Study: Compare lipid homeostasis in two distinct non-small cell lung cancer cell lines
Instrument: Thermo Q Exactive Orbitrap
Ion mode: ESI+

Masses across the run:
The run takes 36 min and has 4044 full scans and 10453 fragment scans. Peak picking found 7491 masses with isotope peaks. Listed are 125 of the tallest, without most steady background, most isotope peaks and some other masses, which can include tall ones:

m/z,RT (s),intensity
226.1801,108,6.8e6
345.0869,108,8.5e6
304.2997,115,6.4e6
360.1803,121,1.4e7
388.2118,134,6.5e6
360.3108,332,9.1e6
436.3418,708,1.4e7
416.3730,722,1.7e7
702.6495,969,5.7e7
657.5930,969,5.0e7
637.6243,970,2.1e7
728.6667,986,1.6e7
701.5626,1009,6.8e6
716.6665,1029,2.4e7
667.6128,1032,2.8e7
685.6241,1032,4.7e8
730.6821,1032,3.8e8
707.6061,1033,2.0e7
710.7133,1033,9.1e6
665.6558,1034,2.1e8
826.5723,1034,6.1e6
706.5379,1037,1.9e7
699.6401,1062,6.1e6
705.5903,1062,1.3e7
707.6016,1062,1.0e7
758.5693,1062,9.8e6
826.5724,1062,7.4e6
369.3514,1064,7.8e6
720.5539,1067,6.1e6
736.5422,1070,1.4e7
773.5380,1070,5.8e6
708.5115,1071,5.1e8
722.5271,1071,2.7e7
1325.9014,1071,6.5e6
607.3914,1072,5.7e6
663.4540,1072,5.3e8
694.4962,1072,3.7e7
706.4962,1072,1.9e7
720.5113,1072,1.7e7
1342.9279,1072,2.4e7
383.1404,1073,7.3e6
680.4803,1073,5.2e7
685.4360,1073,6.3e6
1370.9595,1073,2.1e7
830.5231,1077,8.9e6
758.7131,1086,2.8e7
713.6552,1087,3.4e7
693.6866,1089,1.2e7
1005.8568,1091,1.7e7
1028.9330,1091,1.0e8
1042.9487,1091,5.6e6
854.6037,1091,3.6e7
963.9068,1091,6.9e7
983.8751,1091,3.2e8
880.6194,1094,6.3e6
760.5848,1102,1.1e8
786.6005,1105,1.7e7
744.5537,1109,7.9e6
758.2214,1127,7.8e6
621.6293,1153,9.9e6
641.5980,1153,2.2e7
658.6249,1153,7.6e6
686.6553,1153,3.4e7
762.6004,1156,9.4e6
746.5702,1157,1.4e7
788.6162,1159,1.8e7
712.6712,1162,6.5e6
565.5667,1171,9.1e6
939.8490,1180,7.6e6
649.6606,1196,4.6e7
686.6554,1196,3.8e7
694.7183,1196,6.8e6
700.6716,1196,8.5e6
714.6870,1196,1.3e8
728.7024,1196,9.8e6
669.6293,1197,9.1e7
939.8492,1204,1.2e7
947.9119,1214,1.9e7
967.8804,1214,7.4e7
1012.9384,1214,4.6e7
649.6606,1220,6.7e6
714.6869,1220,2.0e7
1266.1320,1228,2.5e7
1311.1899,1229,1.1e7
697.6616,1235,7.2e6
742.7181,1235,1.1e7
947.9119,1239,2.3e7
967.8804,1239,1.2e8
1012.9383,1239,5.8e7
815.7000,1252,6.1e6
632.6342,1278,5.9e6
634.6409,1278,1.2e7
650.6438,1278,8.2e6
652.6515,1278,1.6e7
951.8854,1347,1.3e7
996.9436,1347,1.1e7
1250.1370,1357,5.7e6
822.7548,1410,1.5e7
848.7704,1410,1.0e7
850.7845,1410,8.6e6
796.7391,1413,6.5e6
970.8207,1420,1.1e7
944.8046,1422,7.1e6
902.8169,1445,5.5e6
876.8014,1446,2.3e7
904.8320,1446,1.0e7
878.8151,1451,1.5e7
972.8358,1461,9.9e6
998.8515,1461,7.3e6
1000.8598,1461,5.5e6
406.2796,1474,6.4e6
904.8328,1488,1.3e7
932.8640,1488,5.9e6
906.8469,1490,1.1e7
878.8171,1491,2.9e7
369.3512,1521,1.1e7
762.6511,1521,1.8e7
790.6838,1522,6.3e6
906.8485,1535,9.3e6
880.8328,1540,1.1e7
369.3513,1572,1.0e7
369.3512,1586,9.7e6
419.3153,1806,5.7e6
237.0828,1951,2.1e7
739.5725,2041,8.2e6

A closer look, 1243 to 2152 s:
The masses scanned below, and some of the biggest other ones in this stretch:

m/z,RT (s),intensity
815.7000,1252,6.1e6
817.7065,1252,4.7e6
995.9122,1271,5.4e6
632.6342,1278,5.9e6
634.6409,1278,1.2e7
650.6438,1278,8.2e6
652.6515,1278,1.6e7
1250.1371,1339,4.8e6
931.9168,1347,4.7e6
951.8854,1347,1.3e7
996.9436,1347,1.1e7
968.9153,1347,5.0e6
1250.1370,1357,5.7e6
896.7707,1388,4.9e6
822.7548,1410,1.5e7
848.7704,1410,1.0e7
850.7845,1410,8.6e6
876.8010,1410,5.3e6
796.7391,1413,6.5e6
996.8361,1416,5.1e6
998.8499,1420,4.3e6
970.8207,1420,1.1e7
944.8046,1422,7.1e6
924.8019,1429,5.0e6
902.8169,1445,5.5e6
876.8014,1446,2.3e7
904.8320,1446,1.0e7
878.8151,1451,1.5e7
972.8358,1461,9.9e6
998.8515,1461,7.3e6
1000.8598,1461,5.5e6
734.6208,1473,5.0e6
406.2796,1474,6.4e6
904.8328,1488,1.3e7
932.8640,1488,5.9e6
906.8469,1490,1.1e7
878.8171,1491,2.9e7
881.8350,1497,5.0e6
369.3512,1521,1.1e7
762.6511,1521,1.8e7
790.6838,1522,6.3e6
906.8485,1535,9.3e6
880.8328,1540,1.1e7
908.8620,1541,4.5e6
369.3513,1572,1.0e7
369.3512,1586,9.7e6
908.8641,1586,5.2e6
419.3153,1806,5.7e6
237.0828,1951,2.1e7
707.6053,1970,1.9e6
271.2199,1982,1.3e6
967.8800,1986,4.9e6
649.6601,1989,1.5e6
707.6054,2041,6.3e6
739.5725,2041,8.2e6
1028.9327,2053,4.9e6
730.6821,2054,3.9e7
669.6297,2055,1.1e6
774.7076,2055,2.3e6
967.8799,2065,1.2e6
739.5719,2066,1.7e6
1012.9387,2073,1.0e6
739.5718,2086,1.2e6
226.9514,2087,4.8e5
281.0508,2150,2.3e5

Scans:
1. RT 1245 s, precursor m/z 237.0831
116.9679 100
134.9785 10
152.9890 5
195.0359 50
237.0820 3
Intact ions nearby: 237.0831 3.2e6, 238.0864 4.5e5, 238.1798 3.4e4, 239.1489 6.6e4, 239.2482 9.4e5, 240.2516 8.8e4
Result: Likely inorganic or metal-containing ion. (p = 0.93)

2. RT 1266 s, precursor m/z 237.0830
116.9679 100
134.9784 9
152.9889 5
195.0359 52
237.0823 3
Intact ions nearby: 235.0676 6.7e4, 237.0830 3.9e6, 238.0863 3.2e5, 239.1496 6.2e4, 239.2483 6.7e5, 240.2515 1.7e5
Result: Likely inorganic or metal-containing ion. (p = 0.93)

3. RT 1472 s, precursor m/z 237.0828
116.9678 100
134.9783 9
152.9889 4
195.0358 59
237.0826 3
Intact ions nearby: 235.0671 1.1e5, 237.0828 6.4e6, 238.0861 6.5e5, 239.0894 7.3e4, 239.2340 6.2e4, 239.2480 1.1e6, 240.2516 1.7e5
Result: Likely inorganic or metal-containing ion. (p = 0.93)

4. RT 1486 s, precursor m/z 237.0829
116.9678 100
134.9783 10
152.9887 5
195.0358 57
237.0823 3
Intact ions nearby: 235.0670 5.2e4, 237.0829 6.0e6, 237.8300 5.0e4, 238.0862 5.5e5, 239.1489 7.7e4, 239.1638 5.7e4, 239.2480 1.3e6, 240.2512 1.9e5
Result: Likely inorganic or metal-containing ion. (p = 0.93)

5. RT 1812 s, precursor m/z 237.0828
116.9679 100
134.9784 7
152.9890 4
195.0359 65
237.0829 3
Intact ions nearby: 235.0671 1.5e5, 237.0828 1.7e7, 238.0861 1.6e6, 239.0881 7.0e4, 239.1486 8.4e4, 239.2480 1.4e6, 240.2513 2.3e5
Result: Likely inorganic or metal-containing ion. (p = 0.93)

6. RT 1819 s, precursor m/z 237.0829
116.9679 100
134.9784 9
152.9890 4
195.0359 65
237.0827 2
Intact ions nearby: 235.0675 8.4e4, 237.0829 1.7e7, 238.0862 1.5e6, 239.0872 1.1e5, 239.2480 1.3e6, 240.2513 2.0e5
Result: Likely inorganic or metal-containing ion. (p = 0.93)

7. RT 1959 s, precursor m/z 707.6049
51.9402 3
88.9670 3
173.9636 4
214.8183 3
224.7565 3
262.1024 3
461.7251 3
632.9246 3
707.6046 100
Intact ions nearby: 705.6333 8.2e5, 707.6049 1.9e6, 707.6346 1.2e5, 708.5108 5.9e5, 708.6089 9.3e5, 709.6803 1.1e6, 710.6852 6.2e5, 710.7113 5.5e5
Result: Best ion formula, uncertain: C44H80N2NaO3+. Another ion of the same compound would help confirm this.

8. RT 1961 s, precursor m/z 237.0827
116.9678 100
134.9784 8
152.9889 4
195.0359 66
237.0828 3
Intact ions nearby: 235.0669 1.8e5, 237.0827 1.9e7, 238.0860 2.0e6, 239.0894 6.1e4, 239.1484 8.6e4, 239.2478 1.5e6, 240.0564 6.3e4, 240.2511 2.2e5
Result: Likely inorganic or metal-containing ion. (p = 0.93)

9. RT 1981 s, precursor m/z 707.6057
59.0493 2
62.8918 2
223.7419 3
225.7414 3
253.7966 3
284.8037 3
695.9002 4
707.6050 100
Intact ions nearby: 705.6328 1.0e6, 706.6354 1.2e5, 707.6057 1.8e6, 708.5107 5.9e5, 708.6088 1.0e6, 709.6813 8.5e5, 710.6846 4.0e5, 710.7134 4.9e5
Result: Best ion formula, uncertain: C44H80N2NaO3+. Another ion of the same compound would help confirm this.

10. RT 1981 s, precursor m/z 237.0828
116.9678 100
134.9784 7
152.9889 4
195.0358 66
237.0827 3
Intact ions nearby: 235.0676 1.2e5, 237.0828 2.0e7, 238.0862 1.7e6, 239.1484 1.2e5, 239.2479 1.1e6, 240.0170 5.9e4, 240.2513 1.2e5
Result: Likely inorganic or metal-containing ion. (p = 0.93)

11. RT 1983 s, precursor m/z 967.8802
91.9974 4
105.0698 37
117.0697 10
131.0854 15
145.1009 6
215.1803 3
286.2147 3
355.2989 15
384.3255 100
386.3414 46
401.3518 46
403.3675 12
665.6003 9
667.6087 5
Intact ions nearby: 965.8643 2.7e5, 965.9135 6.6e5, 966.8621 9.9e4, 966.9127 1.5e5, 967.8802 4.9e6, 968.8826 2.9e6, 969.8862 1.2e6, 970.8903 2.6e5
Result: Low-mass fragments fit 145.1009 C11H13+, 131.0854 C10H11+, 117.0697 C9H9+, 105.0698 C8H9+.

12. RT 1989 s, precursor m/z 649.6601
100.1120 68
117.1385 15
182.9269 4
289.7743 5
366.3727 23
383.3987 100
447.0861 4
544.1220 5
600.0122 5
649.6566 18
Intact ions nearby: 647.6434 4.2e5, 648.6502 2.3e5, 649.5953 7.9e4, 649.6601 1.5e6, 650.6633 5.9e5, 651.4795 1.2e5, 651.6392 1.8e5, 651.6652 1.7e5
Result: Tentatively N-[6-(octadecanoylamino)hexyl]octadecanamide, CCCCCCCCCCCCCCCCCC(=O)NCCCCCCNC(=O)CCCCCCCCCCCCCCCCC or a related isomer (C42H84N2O2, [M+H]+). (p = 0.52). Likely class: Fatty Acyls.
Fragment ions: 649.6566 C42H85N2O2+ precursor; 383.3987 C24H51N2O+; 366.3727 C24H48NO+; 117.1385 C6H17N2+; 100.1120 C6H14N+
Chance of each structure for C42H84N2O2 [M+H]+: 37% N-[6-(octadecanoylamino)hexyl]octadecanamide, CCCCCCCCCCCCCCCCCC(=O)NCCCCCCNC(=O)CCCCCCCCCCCCCCCCC; 63% none of these

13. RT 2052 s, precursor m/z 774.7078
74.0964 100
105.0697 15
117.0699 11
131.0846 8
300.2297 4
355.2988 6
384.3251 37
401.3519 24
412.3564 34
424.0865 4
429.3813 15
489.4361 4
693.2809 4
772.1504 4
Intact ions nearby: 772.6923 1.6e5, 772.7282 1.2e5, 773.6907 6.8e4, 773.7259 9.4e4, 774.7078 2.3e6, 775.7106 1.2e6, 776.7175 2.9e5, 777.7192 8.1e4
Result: Low-mass fragments fit 117.0699 C9H9+, 105.0697 C8H9+, 74.0964 C4H12N+.

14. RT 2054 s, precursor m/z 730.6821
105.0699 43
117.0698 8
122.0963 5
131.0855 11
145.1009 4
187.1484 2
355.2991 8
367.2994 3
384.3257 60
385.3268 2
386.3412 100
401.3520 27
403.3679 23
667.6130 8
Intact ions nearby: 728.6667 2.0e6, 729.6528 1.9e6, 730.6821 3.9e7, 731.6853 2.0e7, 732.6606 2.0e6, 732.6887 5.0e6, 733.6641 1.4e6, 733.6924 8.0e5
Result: Low-mass fragments fit 131.0855 C10H11+, 122.0963 C8H12N+, 117.0698 C9H9+, 105.0699 C8H9+. Tentative formulas, best first: C46H88N3O3+ 0.19.

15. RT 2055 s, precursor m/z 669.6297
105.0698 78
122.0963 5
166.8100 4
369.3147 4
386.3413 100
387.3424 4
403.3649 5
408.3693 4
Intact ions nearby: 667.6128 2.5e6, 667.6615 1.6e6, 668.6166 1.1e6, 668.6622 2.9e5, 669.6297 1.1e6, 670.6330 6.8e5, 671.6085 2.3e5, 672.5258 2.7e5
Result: Tentatively CCCCCCCCCCCCCCCCCC(=O)NCc1cccc(CNC(=O)CCCCCCCCCCCCCCCCC)c1 or a related isomer (C44H80N2O2, [M+H]+). (p = 0.62).
Fragment ions: 386.3413 C26H44NO+; 122.0963 C8H12N+; 105.0698 C8H9+

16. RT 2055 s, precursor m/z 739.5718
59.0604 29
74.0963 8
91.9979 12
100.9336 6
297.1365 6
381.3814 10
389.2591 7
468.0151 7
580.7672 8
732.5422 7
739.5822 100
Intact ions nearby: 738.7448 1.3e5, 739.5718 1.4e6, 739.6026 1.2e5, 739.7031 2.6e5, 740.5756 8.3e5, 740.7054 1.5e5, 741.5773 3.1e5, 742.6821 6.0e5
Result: Low-mass fragments fit 74.0963 C4H12N+, 59.0604 C2H7N2+.

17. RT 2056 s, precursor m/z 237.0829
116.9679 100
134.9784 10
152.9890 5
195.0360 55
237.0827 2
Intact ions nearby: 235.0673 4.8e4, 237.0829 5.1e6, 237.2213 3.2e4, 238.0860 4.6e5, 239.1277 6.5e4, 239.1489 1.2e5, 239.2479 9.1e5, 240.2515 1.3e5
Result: Likely inorganic or metal-containing ion. (p = 0.93)

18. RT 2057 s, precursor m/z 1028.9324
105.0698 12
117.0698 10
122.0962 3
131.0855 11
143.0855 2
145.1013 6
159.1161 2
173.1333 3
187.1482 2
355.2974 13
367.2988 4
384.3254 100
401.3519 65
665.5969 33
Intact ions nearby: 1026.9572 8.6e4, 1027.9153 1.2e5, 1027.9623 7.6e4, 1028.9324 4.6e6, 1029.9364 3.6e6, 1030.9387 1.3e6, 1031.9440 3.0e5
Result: Low-mass fragments fit 145.1013 C11H13+, 131.0855 C10H11+, 117.0698 C9H9+, 105.0698 C8H9+.

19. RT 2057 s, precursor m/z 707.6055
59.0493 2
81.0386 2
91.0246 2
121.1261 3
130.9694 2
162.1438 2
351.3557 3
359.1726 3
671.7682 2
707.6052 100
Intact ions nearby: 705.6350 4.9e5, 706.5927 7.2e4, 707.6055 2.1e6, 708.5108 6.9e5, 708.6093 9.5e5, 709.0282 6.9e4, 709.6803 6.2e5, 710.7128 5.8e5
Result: Best ion formula, uncertain: C44H80N2NaO3+. Another ion of the same compound would help confirm this.

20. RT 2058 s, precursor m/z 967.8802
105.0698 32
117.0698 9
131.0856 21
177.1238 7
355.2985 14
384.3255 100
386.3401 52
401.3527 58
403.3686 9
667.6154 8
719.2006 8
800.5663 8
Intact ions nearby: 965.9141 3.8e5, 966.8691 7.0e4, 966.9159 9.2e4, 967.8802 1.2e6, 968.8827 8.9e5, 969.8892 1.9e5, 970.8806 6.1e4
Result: Low-mass fragments fit 131.0856 C10H11+, 117.0698 C9H9+, 105.0698 C8H9+.

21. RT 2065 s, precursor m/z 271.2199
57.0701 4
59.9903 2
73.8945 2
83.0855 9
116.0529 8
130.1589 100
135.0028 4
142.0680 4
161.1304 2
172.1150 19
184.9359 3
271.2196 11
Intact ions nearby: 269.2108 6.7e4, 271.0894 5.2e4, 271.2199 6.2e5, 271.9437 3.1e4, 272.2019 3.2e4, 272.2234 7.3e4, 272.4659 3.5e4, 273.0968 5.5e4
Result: C15H31N2S+; most likely C15H30N2S as [M+H]+. No structure assigned. (p = 0.99). Likely class: Thioureas.
Fragment ions: 271.2196 C15H31N2S+ precursor; 172.1150 C9H18NS+ (C6H13N lost); 130.1589 C8H20N+ (C7H11NS lost); 116.0529 C5H10NS+ (C10H21N lost); 83.0855 C6H11+ (C9H20N2S lost)
Chance of each structure for C15H30N2S [M+H]+: 19% 1,1-dibutyl-3-cyclohexylthiourea, CCCCN(CCCC)C(=S)NC1CCCCC1; 15% 3-cyclohexyl-1,1-bis(2-methylpropyl)thiourea, CC(C)CN(CC(C)C)C(=S)NC1CCCCC1; 66% none of these

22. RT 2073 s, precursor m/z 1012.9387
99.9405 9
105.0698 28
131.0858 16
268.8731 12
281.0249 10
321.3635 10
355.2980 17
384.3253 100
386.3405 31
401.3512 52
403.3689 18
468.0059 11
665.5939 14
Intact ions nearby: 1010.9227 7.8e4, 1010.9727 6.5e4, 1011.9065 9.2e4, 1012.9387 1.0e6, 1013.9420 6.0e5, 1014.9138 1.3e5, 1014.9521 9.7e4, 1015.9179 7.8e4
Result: Low-mass fragments fit 131.0858 C10H11+, 105.0698 C8H9+.

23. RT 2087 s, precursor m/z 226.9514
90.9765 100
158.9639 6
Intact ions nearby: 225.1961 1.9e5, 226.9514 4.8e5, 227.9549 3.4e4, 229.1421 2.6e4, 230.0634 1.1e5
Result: Likely salt cluster ion. (p = 0.65)

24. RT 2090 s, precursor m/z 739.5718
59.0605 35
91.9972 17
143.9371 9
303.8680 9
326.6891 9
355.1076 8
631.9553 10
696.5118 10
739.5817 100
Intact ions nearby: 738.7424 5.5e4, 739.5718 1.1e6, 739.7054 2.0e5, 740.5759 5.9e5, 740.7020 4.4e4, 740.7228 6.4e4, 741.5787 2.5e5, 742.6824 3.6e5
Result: Low-mass fragments fit 59.0605 C2H7N2+. Tentative formulas, best first: C44H75N4O5+ 0.09.

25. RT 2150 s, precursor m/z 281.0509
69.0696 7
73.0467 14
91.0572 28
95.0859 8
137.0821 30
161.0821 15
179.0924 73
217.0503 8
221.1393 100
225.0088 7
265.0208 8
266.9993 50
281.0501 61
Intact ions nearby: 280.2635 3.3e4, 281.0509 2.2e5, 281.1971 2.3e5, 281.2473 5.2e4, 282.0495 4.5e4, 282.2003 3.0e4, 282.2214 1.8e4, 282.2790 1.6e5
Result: Low-mass fragments fit 69.0696 C5H9+. The spectrum may be mixed.

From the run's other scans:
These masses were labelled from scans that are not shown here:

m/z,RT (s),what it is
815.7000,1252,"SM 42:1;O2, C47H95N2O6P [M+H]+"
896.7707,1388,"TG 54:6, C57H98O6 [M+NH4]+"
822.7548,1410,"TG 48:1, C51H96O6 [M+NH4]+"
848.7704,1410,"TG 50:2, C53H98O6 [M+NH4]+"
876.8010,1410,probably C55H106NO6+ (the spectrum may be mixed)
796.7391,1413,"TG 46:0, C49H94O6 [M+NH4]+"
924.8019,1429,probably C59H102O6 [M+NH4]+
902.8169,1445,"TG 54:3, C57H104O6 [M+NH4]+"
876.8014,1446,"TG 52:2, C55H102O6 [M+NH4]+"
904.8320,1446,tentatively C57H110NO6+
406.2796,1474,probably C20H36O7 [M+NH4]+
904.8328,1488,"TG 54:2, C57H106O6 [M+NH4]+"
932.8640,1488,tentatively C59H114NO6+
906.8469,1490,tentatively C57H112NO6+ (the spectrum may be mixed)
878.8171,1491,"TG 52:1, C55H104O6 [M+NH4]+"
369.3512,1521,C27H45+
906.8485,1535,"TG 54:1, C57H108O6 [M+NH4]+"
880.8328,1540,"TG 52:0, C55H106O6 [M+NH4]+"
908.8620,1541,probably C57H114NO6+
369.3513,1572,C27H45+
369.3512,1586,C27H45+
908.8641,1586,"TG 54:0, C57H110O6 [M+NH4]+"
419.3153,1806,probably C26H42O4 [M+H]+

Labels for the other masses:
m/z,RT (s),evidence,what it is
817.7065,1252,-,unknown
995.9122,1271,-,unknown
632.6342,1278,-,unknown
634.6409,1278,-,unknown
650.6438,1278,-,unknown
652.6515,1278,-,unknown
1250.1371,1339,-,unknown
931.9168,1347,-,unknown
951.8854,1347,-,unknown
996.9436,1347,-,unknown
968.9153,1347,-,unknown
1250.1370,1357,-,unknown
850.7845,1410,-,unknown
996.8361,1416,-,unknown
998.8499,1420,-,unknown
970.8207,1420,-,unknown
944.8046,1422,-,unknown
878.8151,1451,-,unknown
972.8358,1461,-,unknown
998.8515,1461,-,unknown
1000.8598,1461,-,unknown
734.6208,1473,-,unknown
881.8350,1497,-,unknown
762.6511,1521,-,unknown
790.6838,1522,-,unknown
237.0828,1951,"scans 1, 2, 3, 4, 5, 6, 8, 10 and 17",probably an inorganic or metal-containing ion
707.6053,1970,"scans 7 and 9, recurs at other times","tentatively C44H80N2NaO3+ (perhaps background, or a peak's tail)"
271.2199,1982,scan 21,probably C15H30N2S [M+H]+
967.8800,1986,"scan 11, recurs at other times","unknown (perhaps background, or a peak's tail)"
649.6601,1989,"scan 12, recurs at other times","tentatively N-[6-(octadecanoylamino)hexyl]octadecanamide or an isomer, C42H84N2O2 [M+H]+, usually a lab contaminant (perhaps background, or a peak's tail)"
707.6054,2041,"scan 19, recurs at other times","tentatively C44H80N2NaO3+ (perhaps background, or a peak's tail)"
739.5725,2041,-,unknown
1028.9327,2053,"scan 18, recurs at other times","unknown (perhaps background, or a peak's tail)"
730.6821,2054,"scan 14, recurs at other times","unknown (perhaps background, or a peak's tail)"
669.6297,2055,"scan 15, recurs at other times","tentatively CCCCCCCCCCCCCCCCCC(=O)NCc1cccc(CNC(=O)CCCCCCCCCCCCCCCCC)c1 or an isomer, C44H80N2O2 [M+H]+, usually a lab contaminant (perhaps background, or a peak's tail)"
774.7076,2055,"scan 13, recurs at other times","unknown (perhaps background, or a peak's tail)"
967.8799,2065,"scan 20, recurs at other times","unknown (perhaps background, or a peak's tail)"
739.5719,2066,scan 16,unknown
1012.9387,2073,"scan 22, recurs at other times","unknown (perhaps background, or a peak's tail)"
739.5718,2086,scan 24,unknown
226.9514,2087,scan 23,probably a salt cluster ion
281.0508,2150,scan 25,unknown